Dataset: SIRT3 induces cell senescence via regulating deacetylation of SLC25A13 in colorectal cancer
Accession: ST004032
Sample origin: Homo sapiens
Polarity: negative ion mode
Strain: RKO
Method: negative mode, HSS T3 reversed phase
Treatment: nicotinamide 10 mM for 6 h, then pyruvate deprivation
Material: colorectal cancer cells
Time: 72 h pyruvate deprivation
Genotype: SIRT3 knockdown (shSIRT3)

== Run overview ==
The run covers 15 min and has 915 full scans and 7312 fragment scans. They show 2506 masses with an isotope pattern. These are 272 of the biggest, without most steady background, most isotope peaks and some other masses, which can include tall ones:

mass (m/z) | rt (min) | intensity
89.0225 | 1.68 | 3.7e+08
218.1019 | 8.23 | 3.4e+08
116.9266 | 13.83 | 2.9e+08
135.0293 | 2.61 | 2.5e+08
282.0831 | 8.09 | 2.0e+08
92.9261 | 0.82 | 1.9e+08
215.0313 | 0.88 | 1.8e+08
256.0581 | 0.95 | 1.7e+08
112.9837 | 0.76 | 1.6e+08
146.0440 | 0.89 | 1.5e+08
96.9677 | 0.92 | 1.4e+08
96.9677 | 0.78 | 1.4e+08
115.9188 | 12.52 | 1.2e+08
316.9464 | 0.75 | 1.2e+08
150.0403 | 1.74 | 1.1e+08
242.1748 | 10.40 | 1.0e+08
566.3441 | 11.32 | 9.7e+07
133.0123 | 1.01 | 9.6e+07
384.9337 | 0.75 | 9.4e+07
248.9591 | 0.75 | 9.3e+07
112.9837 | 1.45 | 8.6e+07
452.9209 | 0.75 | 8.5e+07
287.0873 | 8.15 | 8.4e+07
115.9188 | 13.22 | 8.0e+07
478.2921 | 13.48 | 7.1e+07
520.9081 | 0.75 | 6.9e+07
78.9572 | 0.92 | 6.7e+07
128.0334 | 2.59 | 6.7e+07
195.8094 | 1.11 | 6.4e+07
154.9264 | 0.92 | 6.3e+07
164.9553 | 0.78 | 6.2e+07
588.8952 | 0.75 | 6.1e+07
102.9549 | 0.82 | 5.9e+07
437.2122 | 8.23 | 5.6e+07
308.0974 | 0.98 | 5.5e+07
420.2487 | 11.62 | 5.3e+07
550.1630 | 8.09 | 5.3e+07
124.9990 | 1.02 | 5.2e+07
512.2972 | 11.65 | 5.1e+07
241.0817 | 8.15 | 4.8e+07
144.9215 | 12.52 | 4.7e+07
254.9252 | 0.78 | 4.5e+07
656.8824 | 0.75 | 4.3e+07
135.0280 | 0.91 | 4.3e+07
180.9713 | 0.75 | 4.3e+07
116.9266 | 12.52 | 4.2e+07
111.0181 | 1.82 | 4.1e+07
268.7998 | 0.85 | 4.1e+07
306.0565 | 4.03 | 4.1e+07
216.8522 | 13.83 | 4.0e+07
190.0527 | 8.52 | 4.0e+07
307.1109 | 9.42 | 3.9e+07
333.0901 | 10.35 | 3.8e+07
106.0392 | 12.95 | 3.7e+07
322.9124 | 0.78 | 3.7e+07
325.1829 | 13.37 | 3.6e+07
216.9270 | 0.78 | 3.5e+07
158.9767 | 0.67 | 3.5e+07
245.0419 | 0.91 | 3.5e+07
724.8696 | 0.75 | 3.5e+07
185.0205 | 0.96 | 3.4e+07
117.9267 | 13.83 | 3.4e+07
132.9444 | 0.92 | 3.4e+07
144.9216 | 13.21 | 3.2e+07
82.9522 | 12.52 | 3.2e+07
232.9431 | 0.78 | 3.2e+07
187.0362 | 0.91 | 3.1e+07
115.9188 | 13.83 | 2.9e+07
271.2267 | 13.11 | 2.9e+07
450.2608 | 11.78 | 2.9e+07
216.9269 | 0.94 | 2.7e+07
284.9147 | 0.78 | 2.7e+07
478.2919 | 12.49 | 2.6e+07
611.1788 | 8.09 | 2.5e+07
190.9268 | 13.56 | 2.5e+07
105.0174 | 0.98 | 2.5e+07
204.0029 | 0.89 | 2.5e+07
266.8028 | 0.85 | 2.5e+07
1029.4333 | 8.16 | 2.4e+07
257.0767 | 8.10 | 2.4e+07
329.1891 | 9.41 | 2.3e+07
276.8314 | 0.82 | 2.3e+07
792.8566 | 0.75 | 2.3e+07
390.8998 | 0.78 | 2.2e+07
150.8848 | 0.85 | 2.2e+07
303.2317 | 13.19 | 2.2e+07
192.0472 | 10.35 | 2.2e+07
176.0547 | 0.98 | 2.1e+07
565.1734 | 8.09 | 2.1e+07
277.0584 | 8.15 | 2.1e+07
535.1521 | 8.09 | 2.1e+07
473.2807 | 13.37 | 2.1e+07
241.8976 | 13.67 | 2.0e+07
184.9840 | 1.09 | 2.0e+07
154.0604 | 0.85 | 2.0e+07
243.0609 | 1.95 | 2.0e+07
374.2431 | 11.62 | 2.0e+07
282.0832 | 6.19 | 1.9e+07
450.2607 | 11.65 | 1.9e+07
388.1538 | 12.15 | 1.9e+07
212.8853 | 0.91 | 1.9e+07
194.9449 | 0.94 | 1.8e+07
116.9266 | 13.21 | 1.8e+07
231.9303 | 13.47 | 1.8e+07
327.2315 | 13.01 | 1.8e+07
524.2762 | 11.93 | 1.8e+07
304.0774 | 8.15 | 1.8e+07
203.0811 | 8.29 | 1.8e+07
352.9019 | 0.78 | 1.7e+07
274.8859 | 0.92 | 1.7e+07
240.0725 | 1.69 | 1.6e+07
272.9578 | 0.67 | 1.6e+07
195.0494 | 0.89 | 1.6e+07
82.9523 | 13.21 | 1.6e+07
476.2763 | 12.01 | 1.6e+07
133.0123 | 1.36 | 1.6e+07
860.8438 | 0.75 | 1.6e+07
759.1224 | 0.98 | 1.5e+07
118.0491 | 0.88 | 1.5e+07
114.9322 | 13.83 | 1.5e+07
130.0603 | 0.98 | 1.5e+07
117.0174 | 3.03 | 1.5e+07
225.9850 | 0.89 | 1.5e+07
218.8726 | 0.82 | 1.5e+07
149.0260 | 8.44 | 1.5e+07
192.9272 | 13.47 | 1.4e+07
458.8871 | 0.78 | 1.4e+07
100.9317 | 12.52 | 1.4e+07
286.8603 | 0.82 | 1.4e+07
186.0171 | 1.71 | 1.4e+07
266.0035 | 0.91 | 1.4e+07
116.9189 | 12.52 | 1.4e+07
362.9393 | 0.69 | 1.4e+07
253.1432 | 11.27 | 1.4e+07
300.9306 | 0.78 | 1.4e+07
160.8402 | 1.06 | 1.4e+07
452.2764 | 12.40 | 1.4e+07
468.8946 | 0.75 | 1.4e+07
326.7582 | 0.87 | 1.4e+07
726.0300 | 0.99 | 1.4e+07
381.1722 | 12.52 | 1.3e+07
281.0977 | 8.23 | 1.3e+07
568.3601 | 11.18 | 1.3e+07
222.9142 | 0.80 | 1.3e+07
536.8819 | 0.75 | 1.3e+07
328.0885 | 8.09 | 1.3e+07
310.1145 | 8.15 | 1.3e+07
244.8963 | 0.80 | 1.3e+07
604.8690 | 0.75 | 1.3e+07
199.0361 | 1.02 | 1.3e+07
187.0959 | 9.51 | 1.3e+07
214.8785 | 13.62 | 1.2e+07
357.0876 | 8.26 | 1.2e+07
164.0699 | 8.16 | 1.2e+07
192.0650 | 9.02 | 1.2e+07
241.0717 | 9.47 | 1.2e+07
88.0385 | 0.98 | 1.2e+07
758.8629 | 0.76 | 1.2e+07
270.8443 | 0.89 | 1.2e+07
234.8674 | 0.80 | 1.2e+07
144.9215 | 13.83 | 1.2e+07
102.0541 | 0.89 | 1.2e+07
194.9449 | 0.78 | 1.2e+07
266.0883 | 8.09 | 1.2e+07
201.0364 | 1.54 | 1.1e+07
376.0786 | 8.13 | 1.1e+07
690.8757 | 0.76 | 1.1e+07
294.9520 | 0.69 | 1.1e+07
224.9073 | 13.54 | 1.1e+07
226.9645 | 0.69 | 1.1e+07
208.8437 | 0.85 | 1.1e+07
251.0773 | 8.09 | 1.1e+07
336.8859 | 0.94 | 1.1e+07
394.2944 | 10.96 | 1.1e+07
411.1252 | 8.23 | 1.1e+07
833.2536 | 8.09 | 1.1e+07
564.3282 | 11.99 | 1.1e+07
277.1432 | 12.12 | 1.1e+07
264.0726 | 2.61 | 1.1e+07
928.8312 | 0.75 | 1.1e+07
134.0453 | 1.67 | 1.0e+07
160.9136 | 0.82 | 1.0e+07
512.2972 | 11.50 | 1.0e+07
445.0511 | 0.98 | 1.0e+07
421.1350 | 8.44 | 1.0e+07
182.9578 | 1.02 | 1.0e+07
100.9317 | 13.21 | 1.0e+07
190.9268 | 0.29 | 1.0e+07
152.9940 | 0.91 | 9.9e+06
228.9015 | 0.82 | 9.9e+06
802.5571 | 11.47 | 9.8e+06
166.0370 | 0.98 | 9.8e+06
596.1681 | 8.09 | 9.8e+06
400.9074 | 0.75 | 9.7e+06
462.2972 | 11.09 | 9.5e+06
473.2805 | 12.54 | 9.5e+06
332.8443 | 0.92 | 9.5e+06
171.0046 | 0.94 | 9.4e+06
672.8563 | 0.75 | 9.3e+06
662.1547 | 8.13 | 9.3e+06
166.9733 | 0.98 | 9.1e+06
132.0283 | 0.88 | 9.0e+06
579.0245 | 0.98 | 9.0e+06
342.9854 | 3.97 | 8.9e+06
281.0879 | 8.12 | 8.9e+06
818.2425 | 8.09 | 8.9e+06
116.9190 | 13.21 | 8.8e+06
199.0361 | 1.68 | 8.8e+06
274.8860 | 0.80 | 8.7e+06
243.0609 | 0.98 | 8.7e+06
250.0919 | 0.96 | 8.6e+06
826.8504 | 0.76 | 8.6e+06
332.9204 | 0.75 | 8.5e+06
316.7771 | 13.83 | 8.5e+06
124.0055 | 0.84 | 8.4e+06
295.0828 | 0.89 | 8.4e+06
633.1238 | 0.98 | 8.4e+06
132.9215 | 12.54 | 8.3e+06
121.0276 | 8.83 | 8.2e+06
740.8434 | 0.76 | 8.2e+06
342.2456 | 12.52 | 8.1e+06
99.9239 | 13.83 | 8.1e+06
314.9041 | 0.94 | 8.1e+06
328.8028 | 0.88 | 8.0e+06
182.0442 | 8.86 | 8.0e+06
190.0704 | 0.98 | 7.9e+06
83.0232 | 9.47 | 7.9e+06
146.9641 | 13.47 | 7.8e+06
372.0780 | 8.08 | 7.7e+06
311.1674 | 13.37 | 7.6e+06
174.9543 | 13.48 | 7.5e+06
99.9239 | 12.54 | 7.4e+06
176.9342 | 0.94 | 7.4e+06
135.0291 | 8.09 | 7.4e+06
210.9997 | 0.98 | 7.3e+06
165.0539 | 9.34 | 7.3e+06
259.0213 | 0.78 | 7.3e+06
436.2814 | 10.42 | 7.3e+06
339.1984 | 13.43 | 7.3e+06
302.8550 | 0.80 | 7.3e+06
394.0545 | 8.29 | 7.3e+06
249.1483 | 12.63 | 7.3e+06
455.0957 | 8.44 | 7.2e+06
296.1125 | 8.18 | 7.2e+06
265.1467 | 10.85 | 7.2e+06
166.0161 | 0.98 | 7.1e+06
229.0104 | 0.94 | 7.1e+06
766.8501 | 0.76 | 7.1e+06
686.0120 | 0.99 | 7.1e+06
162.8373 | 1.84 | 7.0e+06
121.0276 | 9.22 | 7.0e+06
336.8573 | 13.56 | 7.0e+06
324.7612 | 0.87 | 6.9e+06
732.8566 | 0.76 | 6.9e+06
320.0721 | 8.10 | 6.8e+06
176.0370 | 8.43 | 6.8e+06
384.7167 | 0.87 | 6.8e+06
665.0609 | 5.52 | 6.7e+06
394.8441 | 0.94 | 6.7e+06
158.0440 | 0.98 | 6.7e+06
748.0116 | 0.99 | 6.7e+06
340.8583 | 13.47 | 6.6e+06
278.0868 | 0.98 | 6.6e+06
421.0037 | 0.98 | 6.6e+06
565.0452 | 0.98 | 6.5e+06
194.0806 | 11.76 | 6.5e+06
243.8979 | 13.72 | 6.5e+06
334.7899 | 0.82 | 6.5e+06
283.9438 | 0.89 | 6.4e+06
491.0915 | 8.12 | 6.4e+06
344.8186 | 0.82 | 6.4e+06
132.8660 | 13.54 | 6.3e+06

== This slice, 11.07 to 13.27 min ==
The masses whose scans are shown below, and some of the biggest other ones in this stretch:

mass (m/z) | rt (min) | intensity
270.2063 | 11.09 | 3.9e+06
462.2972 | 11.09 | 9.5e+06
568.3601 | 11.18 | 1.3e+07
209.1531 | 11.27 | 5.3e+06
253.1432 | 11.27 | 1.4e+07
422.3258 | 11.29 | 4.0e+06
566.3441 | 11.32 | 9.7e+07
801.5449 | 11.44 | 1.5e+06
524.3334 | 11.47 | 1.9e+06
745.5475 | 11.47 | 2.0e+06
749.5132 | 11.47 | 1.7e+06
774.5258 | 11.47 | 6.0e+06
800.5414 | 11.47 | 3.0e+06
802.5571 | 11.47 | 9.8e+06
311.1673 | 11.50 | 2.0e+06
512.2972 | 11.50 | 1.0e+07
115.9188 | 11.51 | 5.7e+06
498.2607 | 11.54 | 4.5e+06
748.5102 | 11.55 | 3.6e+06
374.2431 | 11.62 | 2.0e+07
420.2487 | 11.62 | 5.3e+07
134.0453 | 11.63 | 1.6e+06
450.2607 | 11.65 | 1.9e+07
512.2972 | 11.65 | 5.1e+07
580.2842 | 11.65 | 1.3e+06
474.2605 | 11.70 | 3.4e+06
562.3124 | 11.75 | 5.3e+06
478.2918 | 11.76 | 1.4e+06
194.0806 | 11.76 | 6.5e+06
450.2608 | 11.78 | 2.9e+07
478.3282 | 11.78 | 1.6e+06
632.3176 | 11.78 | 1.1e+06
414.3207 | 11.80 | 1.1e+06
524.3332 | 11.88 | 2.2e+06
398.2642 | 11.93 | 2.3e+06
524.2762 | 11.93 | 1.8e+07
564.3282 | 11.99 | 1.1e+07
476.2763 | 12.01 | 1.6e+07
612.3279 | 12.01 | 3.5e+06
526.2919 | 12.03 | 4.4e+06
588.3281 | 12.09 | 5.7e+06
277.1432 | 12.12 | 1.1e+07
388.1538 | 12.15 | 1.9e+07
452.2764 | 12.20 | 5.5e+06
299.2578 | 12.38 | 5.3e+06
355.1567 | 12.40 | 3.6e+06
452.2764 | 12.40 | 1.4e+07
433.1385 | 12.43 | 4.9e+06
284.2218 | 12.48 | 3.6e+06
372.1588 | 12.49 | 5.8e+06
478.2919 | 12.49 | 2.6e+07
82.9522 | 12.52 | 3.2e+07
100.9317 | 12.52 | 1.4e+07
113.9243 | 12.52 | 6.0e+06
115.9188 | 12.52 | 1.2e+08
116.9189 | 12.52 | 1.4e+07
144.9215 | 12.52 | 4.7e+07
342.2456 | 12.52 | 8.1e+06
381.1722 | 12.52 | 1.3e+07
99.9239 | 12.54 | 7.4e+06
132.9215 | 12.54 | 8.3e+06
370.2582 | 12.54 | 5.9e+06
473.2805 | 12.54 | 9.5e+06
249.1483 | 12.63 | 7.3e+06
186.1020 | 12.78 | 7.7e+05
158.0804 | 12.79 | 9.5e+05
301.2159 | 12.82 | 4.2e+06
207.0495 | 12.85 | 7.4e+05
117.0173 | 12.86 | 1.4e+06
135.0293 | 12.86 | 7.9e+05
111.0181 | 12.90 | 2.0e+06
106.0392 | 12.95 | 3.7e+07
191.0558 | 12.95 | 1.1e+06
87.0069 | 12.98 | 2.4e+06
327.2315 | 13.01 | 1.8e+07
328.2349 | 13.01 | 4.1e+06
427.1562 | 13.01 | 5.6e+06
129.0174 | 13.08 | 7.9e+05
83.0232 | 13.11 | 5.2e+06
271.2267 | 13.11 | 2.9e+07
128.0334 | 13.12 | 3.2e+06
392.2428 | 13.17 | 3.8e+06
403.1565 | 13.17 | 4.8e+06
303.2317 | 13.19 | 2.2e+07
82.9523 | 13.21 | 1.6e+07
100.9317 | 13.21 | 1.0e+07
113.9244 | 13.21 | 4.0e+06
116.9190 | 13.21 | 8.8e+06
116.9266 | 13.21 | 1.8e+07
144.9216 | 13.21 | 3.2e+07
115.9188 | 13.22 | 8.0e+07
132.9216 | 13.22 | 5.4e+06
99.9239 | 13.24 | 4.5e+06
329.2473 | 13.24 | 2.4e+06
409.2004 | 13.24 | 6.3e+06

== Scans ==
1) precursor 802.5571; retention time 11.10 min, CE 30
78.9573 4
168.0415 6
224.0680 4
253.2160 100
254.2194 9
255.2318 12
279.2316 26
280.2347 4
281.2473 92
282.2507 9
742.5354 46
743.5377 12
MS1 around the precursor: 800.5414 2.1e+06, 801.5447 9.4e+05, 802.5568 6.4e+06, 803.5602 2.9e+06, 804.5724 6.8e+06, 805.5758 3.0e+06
phosphatidylcholine; PC 16:1_18:1; C42H80NO8P; [M+HCOO]-.
Annotated peaks:
  168.0415 C4H11NO4P-
  253.2160 C16H29O2-
  255.2318 C16H31O2-
  279.2316 C18H31O2-
  281.2473 C18H33O2-
  742.5354 C41H77NO8P- (C2H4O2 lost)

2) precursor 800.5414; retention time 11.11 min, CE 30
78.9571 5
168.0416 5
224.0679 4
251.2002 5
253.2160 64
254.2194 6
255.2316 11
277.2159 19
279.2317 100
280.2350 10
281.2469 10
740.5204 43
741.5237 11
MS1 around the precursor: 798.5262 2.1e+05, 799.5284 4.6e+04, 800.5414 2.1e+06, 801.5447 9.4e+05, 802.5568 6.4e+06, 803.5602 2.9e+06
Level 3: PC 16:1_18:2 | C42H78NO8P | [M+HCOO]-.
Annotated peaks:
  168.0416 C4H11NO4P-
  251.2002 C16H27O2-
  253.2160 C16H29O2-
  255.2316 C16H31O2-
  277.2159 C18H29O2-
  279.2317 C18H31O2-
  281.2469 C18H33O2-
  740.5204 C41H75NO8P- (C2H4O2 lost)

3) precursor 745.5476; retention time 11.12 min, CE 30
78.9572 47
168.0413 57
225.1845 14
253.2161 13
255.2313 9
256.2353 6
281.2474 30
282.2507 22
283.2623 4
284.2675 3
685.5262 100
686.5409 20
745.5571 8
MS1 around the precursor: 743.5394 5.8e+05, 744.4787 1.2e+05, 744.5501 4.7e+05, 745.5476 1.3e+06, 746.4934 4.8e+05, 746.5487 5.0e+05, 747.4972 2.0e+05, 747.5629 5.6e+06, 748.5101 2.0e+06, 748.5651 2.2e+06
SM 34:2;O2, C39H77N2O6P, [M+HCOO]-; sphingomyelin by its class-specific fragments. Sum composition; the individual chains are not resolved.
Annotated peaks:
  168.0413 C4H11NO4P-
  225.1845 C14H25O2-
  253.2161 C16H29O2-
  255.2313 C16H31O2-
  281.2474 C18H33O2-
  283.2623 C18H35O2-
  685.5262 C38H74N2O6P- (C2H4O2 lost)

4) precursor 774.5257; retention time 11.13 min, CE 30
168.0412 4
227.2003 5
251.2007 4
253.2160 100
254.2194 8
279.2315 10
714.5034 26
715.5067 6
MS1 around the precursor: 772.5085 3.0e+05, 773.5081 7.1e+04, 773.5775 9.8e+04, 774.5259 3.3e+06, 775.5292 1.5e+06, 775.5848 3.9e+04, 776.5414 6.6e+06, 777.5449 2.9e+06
[M+HCOO]- of PC 16:1_16:1, C40H76NO8P (rule-based lipid annotation).
Annotated peaks:
  227.2003 C14H27O2-
  253.2160 C16H29O2-
  279.2315 C18H31O2-
  714.5034 C39H73NO8P- (C2H4O2 lost)

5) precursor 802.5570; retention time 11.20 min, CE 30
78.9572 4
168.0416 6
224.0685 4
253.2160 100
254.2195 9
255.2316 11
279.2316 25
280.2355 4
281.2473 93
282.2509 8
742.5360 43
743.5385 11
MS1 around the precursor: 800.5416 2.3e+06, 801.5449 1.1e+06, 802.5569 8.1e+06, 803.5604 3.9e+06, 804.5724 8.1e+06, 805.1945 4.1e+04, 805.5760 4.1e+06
Fragments are those of a phosphatidylcholine. Mass fits PC 16:1_18:1, C42H80NO8P, as [M+HCOO]-. Chain lengths come from the fragments; sn-positions and double-bond positions are open.
Annotated peaks:
  168.0416 C4H11NO4P-
  224.0685 C7H15NO5P-
  253.2160 C16H29O2-
  255.2316 C16H31O2-
  279.2316 C18H31O2-
  281.2473 C18H33O2-
  742.5360 C41H77NO8P- (C2H4O2 lost)

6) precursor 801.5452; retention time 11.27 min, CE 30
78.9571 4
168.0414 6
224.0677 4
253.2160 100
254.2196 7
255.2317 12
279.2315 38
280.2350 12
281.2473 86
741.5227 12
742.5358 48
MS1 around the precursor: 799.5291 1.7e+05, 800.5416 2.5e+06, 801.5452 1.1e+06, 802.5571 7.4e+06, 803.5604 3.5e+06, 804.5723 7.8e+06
[M+HCOO]- of PC 34:3, C42H78NO8P. What was isolated is the M+1 isotope of that ion. (p = 0.91)

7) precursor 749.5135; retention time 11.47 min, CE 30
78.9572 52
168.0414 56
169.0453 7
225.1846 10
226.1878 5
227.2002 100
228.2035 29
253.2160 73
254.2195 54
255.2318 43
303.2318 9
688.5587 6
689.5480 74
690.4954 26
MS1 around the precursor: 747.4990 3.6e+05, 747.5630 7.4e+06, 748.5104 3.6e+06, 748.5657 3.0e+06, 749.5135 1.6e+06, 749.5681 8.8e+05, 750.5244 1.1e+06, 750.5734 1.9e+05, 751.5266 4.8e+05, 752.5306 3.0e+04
[M+HCOO]- of PC 30:1, C38H74NO8P. What was isolated is the M+1 isotope of that ion. (p = 0.90)

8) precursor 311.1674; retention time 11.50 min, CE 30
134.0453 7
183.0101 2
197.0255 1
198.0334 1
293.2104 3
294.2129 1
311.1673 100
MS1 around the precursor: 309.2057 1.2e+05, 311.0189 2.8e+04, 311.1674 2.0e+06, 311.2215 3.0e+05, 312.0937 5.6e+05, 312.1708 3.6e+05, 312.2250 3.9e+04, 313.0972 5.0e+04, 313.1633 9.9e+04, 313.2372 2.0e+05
The ion is C17H27O3S-.

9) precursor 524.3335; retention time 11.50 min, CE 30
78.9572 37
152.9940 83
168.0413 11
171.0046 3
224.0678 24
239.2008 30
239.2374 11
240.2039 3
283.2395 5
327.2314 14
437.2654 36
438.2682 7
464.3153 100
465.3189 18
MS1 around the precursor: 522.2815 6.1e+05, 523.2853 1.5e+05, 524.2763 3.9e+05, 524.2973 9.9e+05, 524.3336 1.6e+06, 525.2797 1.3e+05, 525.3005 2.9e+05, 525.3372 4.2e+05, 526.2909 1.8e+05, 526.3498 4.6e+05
The ion is C25H51NO8P-. (p = 0.99).
Annotated peaks:
  152.9940 C3H6O5P-
  168.0413 C4H11NO4P-
  224.0678 C7H15NO5P-
  239.2008 C15H27O2-
  239.2374 C16H31O-
  327.2314 C22H31O2-
  437.2654 C21H42O7P- (C4H9NO lost)

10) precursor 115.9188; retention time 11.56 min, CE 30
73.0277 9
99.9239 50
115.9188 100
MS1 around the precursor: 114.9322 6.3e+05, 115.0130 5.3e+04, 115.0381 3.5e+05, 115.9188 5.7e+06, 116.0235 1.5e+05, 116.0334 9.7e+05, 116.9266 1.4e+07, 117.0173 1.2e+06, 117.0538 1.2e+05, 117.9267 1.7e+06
Likely inorganic or metal-containing ion. This scan alone may not settle the call. (p = 0.78)

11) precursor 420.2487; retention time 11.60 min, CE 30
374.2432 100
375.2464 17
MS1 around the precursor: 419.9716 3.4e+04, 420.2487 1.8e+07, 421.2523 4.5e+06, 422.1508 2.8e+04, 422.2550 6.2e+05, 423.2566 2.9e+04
Tentative composition C22H34N3O5-. (p = 0.84).
Annotated peaks:
  374.2432 C21H32N3O3- (CH2O2 lost)

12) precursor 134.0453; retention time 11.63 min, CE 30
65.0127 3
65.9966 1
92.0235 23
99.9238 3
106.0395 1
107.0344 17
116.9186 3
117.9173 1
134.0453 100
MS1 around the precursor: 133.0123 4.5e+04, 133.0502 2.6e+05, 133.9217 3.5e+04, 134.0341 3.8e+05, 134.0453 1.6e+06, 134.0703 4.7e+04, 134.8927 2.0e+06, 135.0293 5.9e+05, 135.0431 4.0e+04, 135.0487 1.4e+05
Losses from the precursor: HCN to 107.0344.

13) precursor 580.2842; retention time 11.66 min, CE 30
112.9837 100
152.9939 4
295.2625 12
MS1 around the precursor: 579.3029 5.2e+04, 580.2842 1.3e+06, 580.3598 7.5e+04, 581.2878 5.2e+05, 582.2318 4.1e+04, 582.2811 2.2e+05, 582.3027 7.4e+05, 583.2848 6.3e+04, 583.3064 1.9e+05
Tentative composition C24H48NNaO11P-. This ion alone may not settle the call. Some main peaks are unassigned, so the spectrum may be mixed.

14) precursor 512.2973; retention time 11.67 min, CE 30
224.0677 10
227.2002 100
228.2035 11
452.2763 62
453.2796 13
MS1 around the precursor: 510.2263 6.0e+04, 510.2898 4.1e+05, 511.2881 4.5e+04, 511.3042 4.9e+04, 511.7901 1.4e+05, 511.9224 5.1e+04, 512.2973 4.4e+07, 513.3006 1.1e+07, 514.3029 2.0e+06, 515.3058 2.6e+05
lysophosphatidylcholine; LPC 14:0; C22H46NO7P; [M+HCOO]-.
Annotated peaks:
  224.0677 C7H15NO5P-
  227.2002 C14H27O2-
  452.2763 C21H43NO7P- (C2H4O2 lost)

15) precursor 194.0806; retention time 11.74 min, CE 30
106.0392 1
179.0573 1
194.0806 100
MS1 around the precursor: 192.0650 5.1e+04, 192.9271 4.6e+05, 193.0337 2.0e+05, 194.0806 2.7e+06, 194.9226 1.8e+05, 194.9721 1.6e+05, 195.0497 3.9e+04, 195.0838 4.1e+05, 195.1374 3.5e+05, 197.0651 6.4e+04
Tentative composition C10H12NO3-. This scan alone may not settle the call.

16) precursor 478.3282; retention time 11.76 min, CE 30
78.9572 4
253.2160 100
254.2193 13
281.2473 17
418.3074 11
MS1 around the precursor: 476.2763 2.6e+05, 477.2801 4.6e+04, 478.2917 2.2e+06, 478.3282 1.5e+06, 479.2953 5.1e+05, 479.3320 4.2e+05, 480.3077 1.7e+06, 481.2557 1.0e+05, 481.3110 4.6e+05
Tentative composition C24H49NO6P-. (p = 0.83) The spectrum may be mixed.
Annotated peaks:
  253.2160 C16H29O2-
  281.2473 C18H33O2-
  418.3074 C22H45NO4P- (C2H4O2 lost)

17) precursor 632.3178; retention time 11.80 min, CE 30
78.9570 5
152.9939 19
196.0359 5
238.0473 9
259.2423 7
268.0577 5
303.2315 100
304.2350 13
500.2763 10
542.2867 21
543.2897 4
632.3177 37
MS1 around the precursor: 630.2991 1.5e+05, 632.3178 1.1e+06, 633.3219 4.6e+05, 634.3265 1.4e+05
Tentative composition C30H51NO11P-. This ion alone may not settle the call. (p = 0.59).
Annotated peaks:
  152.9939 C3H6O5P-
  196.0359 C5H11NO5P-
  238.0473 C7H13NO6P-
  259.2423 C19H31-
  268.0577 C8H15NO7P-
  303.2315 C20H31O2-
  500.2763 C25H43NO7P-
  542.2867 C27H45NO8P- (C3H6O3 lost)
  632.3177 C30H51NO11P- (precursor)

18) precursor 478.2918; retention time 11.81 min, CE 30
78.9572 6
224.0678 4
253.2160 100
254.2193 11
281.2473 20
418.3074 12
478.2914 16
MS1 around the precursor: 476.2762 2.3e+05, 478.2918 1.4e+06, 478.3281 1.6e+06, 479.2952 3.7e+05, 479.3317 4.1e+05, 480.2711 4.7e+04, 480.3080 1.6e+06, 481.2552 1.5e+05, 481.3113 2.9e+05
Likely formula C23H46NO7P ([M-H]-, ion C23H45NO7P-). (p = 0.98) Likely class: Glycerophospholipids. The spectrum may be mixed.
Annotated peaks:
  224.0678 C7H15NO5P-
  253.2160 C16H29O2-
  281.2473 C18H33O2-
  478.2914 C23H45NO7P- (precursor)

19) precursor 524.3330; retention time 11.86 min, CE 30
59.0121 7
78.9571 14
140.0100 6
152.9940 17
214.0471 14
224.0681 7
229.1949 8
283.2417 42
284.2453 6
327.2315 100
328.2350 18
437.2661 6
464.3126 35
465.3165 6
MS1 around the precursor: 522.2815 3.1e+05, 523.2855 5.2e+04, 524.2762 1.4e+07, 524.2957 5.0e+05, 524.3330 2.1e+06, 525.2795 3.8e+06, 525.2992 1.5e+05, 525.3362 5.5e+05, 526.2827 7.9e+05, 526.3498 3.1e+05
The ion is C25H51NO8P-. This scan alone may not settle the call. (p = 0.97) The spectrum may be mixed.
Annotated peaks:
  140.0100 C2H7NO4P-
  152.9940 C3H6O5P-
  214.0471 C5H13NO6P-
  224.0681 C7H15NO5P-
  229.1949 C17H25-
  283.2417 C21H31-
  327.2315 C22H31O2-
  464.3126 C23H47NO6P- (C2H4O2 lost)

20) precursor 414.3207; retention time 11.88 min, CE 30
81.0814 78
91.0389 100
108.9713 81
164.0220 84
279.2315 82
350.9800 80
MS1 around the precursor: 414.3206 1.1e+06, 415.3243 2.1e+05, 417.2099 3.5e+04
Tentative composition C23H44NO5-. Some main peaks are unassigned, so the spectrum may be mixed.

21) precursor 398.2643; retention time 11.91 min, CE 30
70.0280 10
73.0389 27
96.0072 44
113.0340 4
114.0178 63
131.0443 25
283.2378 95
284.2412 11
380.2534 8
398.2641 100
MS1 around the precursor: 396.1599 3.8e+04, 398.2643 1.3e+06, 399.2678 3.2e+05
The ion is C20H36N3O5-. This scan alone may not settle the call.

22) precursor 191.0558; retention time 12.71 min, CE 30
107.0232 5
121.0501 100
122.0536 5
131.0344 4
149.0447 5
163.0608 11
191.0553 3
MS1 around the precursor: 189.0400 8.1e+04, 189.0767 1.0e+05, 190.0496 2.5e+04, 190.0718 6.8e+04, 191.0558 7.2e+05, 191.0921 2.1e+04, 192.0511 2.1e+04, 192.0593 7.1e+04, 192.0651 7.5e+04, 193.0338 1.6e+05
Tentative composition C7H11O6-. This ion alone may not settle the call. (p = 0.87).
Annotated peaks:
  121.0501 C4H9O4- (C3H2O2 lost)
  131.0344 C5H7O4- (C2H4O2 lost)
  149.0447 C5H9O5- (C2H2O lost)
  163.0608 C6H11O5- (CO lost)
  191.0553 C7H11O6- (precursor)

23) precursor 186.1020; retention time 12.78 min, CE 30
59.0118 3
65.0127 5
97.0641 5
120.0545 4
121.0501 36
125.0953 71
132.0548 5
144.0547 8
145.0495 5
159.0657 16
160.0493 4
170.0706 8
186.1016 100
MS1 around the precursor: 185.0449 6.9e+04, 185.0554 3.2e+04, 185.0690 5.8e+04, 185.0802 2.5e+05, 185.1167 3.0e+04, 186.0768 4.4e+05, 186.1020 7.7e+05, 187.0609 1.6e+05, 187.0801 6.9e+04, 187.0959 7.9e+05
Losses from the precursor: C3H6 to 144.0547.

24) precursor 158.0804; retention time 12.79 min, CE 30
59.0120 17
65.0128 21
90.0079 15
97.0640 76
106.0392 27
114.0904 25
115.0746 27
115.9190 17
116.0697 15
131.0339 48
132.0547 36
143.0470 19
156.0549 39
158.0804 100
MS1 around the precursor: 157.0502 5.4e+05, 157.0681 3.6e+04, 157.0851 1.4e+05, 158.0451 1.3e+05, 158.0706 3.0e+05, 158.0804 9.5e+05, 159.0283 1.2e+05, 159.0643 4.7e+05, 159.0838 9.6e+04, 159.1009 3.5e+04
Losses from the precursor: C2H2O to 116.0697, HNCO to 115.0746, CO2 to 114.0904.

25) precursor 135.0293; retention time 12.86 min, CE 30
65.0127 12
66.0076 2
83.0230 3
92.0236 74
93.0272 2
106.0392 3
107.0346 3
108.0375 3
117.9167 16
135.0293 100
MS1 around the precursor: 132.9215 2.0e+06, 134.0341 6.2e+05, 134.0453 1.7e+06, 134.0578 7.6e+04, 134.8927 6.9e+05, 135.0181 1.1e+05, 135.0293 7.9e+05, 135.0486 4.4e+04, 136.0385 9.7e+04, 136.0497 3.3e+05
Tentative composition C4H7O5-. The call may need more than this one scan. The spectrum may be mixed.

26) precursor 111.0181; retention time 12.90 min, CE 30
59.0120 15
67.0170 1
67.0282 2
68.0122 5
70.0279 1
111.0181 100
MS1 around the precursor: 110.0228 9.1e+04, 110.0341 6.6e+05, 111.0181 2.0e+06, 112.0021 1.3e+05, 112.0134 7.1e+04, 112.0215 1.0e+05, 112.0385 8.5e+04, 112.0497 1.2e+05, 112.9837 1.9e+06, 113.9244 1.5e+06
Losses from the precursor: HNCO to 68.0122, CO2 to 67.0282.

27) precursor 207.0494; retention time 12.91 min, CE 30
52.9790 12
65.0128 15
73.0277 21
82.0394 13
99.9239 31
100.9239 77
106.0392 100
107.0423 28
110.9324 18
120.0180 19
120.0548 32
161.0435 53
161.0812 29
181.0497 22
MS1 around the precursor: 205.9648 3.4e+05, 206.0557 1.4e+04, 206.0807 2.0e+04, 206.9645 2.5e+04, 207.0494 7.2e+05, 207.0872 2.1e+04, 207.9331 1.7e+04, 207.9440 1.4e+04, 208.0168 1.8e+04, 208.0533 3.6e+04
Losses from the precursor: CH2O2 to 161.0435.

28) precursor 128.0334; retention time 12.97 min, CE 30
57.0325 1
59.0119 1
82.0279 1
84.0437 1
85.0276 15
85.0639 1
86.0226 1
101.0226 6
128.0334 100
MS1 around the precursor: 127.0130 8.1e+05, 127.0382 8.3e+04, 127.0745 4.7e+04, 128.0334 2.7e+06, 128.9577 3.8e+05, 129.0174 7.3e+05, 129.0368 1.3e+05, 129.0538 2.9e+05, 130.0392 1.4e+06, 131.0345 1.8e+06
Losses from the precursor: HCN to 101.0226, HNCO to 85.0276.

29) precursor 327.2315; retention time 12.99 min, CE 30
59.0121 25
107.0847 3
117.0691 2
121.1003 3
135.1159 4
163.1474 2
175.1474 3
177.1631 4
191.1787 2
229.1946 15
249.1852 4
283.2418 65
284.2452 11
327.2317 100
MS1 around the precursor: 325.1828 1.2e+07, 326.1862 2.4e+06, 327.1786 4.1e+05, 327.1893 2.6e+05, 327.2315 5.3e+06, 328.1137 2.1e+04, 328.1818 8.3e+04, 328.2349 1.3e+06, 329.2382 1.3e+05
A weak lead: FA 22:6, C22H32O2, [M-H]-. (p = 0.51).
Annotated peaks:
  175.1474 C13H19-
  177.1631 C13H21-
  229.1946 C17H25- (C5H6O2 lost)
  249.1852 C16H25O2- (C6H6 lost)
  283.2418 C21H31- (CO2 lost)
  327.2317 C22H31O2- (precursor)

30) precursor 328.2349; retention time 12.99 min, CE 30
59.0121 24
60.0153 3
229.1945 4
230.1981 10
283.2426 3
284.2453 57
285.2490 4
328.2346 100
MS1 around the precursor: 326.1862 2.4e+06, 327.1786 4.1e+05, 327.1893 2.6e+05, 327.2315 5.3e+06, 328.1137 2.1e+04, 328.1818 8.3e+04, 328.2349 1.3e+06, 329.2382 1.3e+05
The ion is C22H31O2-. What was isolated is the M+1 isotope of that ion.

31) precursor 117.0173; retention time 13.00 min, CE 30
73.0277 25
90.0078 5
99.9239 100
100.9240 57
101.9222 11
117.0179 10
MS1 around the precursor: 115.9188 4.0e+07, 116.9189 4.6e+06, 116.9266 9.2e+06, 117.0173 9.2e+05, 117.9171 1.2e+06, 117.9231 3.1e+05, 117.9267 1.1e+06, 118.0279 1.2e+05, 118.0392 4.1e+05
Likely inorganic or metal-containing ion. (p = 0.80) The spectrum may be mixed.

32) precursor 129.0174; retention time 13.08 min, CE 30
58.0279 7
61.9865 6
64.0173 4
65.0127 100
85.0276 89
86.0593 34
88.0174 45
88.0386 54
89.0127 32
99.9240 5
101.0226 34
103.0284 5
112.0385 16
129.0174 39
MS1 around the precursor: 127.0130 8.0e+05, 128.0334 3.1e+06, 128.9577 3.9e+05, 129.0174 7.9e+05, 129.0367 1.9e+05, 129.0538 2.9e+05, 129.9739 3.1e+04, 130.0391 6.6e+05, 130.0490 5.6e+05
Losses from the precursor: CO to 101.0226, CO2 to 85.0276. The spectrum may be mixed.

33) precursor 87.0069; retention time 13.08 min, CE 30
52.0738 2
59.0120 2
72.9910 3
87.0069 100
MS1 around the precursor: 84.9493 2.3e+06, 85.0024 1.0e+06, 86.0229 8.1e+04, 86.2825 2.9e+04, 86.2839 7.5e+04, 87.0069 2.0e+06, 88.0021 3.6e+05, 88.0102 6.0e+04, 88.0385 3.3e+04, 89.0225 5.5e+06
Likely inorganic or metal-containing ion. This scan alone may not settle the call. (p = 0.78)

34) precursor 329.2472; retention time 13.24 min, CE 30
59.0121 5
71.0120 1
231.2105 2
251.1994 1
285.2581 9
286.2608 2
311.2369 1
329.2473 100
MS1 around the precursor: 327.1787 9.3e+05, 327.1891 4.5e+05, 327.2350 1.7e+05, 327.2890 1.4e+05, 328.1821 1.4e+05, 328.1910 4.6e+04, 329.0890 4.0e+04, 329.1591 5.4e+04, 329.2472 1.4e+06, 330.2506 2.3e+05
The ion is C22H33O2-.

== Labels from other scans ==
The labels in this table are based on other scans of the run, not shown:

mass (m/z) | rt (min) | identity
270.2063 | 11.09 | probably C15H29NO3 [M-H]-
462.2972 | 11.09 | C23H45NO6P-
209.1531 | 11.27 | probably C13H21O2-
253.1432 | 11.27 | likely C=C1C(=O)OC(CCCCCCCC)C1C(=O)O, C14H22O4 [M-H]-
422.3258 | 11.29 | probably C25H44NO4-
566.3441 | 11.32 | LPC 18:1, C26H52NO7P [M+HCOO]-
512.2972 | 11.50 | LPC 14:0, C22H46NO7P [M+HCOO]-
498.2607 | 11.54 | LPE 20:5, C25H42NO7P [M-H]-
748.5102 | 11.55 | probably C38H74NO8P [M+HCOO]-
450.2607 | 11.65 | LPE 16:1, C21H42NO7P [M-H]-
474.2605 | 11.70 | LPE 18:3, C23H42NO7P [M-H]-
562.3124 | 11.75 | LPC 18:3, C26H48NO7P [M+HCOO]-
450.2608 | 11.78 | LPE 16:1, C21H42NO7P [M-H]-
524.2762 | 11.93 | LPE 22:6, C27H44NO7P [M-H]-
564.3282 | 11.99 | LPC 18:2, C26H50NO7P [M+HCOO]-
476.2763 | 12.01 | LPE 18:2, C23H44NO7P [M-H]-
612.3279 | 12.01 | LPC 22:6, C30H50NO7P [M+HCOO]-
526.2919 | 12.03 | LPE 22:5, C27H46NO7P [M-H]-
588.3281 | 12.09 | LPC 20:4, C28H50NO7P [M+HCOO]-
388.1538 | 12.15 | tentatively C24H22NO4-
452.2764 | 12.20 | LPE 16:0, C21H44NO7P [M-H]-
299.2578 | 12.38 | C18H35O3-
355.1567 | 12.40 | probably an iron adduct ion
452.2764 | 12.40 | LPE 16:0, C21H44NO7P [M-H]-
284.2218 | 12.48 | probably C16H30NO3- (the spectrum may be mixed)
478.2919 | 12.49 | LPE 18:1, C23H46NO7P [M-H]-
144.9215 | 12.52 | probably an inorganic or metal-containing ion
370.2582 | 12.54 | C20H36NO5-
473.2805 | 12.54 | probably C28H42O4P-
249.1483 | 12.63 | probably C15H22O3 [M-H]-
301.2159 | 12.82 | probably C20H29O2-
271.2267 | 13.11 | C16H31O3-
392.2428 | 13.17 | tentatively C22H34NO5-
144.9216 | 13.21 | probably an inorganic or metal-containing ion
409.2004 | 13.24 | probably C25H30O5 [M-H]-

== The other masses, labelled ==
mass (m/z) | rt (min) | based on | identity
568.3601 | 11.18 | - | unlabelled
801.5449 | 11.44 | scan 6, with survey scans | probably an isotope peak of 800.5414
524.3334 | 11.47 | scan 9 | C25H51NO8P-
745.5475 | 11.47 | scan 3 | SM 34:2;O2, C39H77N2O6P [M+HCOO]-
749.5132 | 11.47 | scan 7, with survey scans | probably an isotope peak of 748.5102
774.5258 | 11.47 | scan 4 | PC 16:1_16:1, C40H76NO8P [M+HCOO]-
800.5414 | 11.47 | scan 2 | PC 16:1_18:2, C42H78NO8P [M+HCOO]-
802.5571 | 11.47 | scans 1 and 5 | PC 16:1_18:1, C42H80NO8P [M+HCOO]-
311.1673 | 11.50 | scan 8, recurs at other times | probably C17H27O3S- (perhaps background, or a peak's tail)
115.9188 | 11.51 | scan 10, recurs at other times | probably an inorganic or metal-containing ion (perhaps background, or a peak's tail)
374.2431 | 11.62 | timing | probably an in-source fragment of the molecule that gives 420.2487 (tentatively C22H34N3O5-)
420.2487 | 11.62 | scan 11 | tentatively C22H34N3O5-
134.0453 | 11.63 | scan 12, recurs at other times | unlabelled (perhaps background, or a peak's tail)
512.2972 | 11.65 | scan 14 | LPC 14:0, C22H46NO7P [M+HCOO]-
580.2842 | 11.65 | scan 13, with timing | probably [M+HCOO+HCOONa]- of the molecule that gives 512.2972 (LPC 14:0)
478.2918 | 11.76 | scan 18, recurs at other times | probably C23H46NO7P [M-H]- (the spectrum may be mixed) (perhaps background, or a peak's tail)
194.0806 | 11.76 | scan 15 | tentatively C10H12NO3-
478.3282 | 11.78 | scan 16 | tentatively C24H49NO6P- (the spectrum may be mixed)
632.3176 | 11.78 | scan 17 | tentatively C30H51NO11P-
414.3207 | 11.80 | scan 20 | tentatively C23H44NO5- (the spectrum may be mixed)
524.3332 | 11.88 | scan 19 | probably C25H51NO8P- (the spectrum may be mixed)
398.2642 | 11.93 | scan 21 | probably C20H36N3O5-
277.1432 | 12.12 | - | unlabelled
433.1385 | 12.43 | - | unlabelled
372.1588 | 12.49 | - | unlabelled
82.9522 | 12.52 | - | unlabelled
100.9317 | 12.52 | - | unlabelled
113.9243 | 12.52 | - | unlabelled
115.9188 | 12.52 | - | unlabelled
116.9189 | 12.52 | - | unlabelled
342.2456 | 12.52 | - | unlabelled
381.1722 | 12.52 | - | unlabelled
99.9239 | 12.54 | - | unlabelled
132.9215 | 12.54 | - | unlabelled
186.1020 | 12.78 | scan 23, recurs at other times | unlabelled (perhaps background, or a peak's tail)
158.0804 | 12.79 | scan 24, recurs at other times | unlabelled (perhaps background, or a peak's tail)
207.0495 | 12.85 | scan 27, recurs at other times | unlabelled (perhaps background, or a peak's tail)
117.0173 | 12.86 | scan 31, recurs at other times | probably an inorganic or metal-containing ion (perhaps background, or a peak's tail)
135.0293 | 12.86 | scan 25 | tentatively C4H7O5- (the spectrum may be mixed)
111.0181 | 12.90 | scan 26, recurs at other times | unlabelled (perhaps background, or a peak's tail)
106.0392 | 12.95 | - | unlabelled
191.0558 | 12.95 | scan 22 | tentatively C7H11O6-
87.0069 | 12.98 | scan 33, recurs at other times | probably an inorganic or metal-containing ion (perhaps background, or a peak's tail)
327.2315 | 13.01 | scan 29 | tentatively FA 22:6, C22H32O2 [M-H]-
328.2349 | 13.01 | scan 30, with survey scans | probably an isotope peak of 327.2315
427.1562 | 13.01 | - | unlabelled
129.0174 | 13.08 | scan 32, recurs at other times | unlabelled (perhaps background, or a peak's tail)
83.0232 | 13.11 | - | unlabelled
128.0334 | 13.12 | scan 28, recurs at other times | unlabelled (perhaps background, or a peak's tail)
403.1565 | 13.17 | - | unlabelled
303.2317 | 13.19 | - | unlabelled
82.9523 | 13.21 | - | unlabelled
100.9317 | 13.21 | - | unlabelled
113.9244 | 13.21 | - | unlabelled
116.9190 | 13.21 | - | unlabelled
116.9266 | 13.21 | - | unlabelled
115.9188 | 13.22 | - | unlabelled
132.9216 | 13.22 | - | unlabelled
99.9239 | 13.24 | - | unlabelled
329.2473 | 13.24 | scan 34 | probably C22H33O2-

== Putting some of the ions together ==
- At 11.65 min, 2 masses probably come from one molecule, LPC 14:0 (C22H46NO7P): 512.2972 [M+HCOO]- and 580.2842 [M+HCOO+HCOONa]-.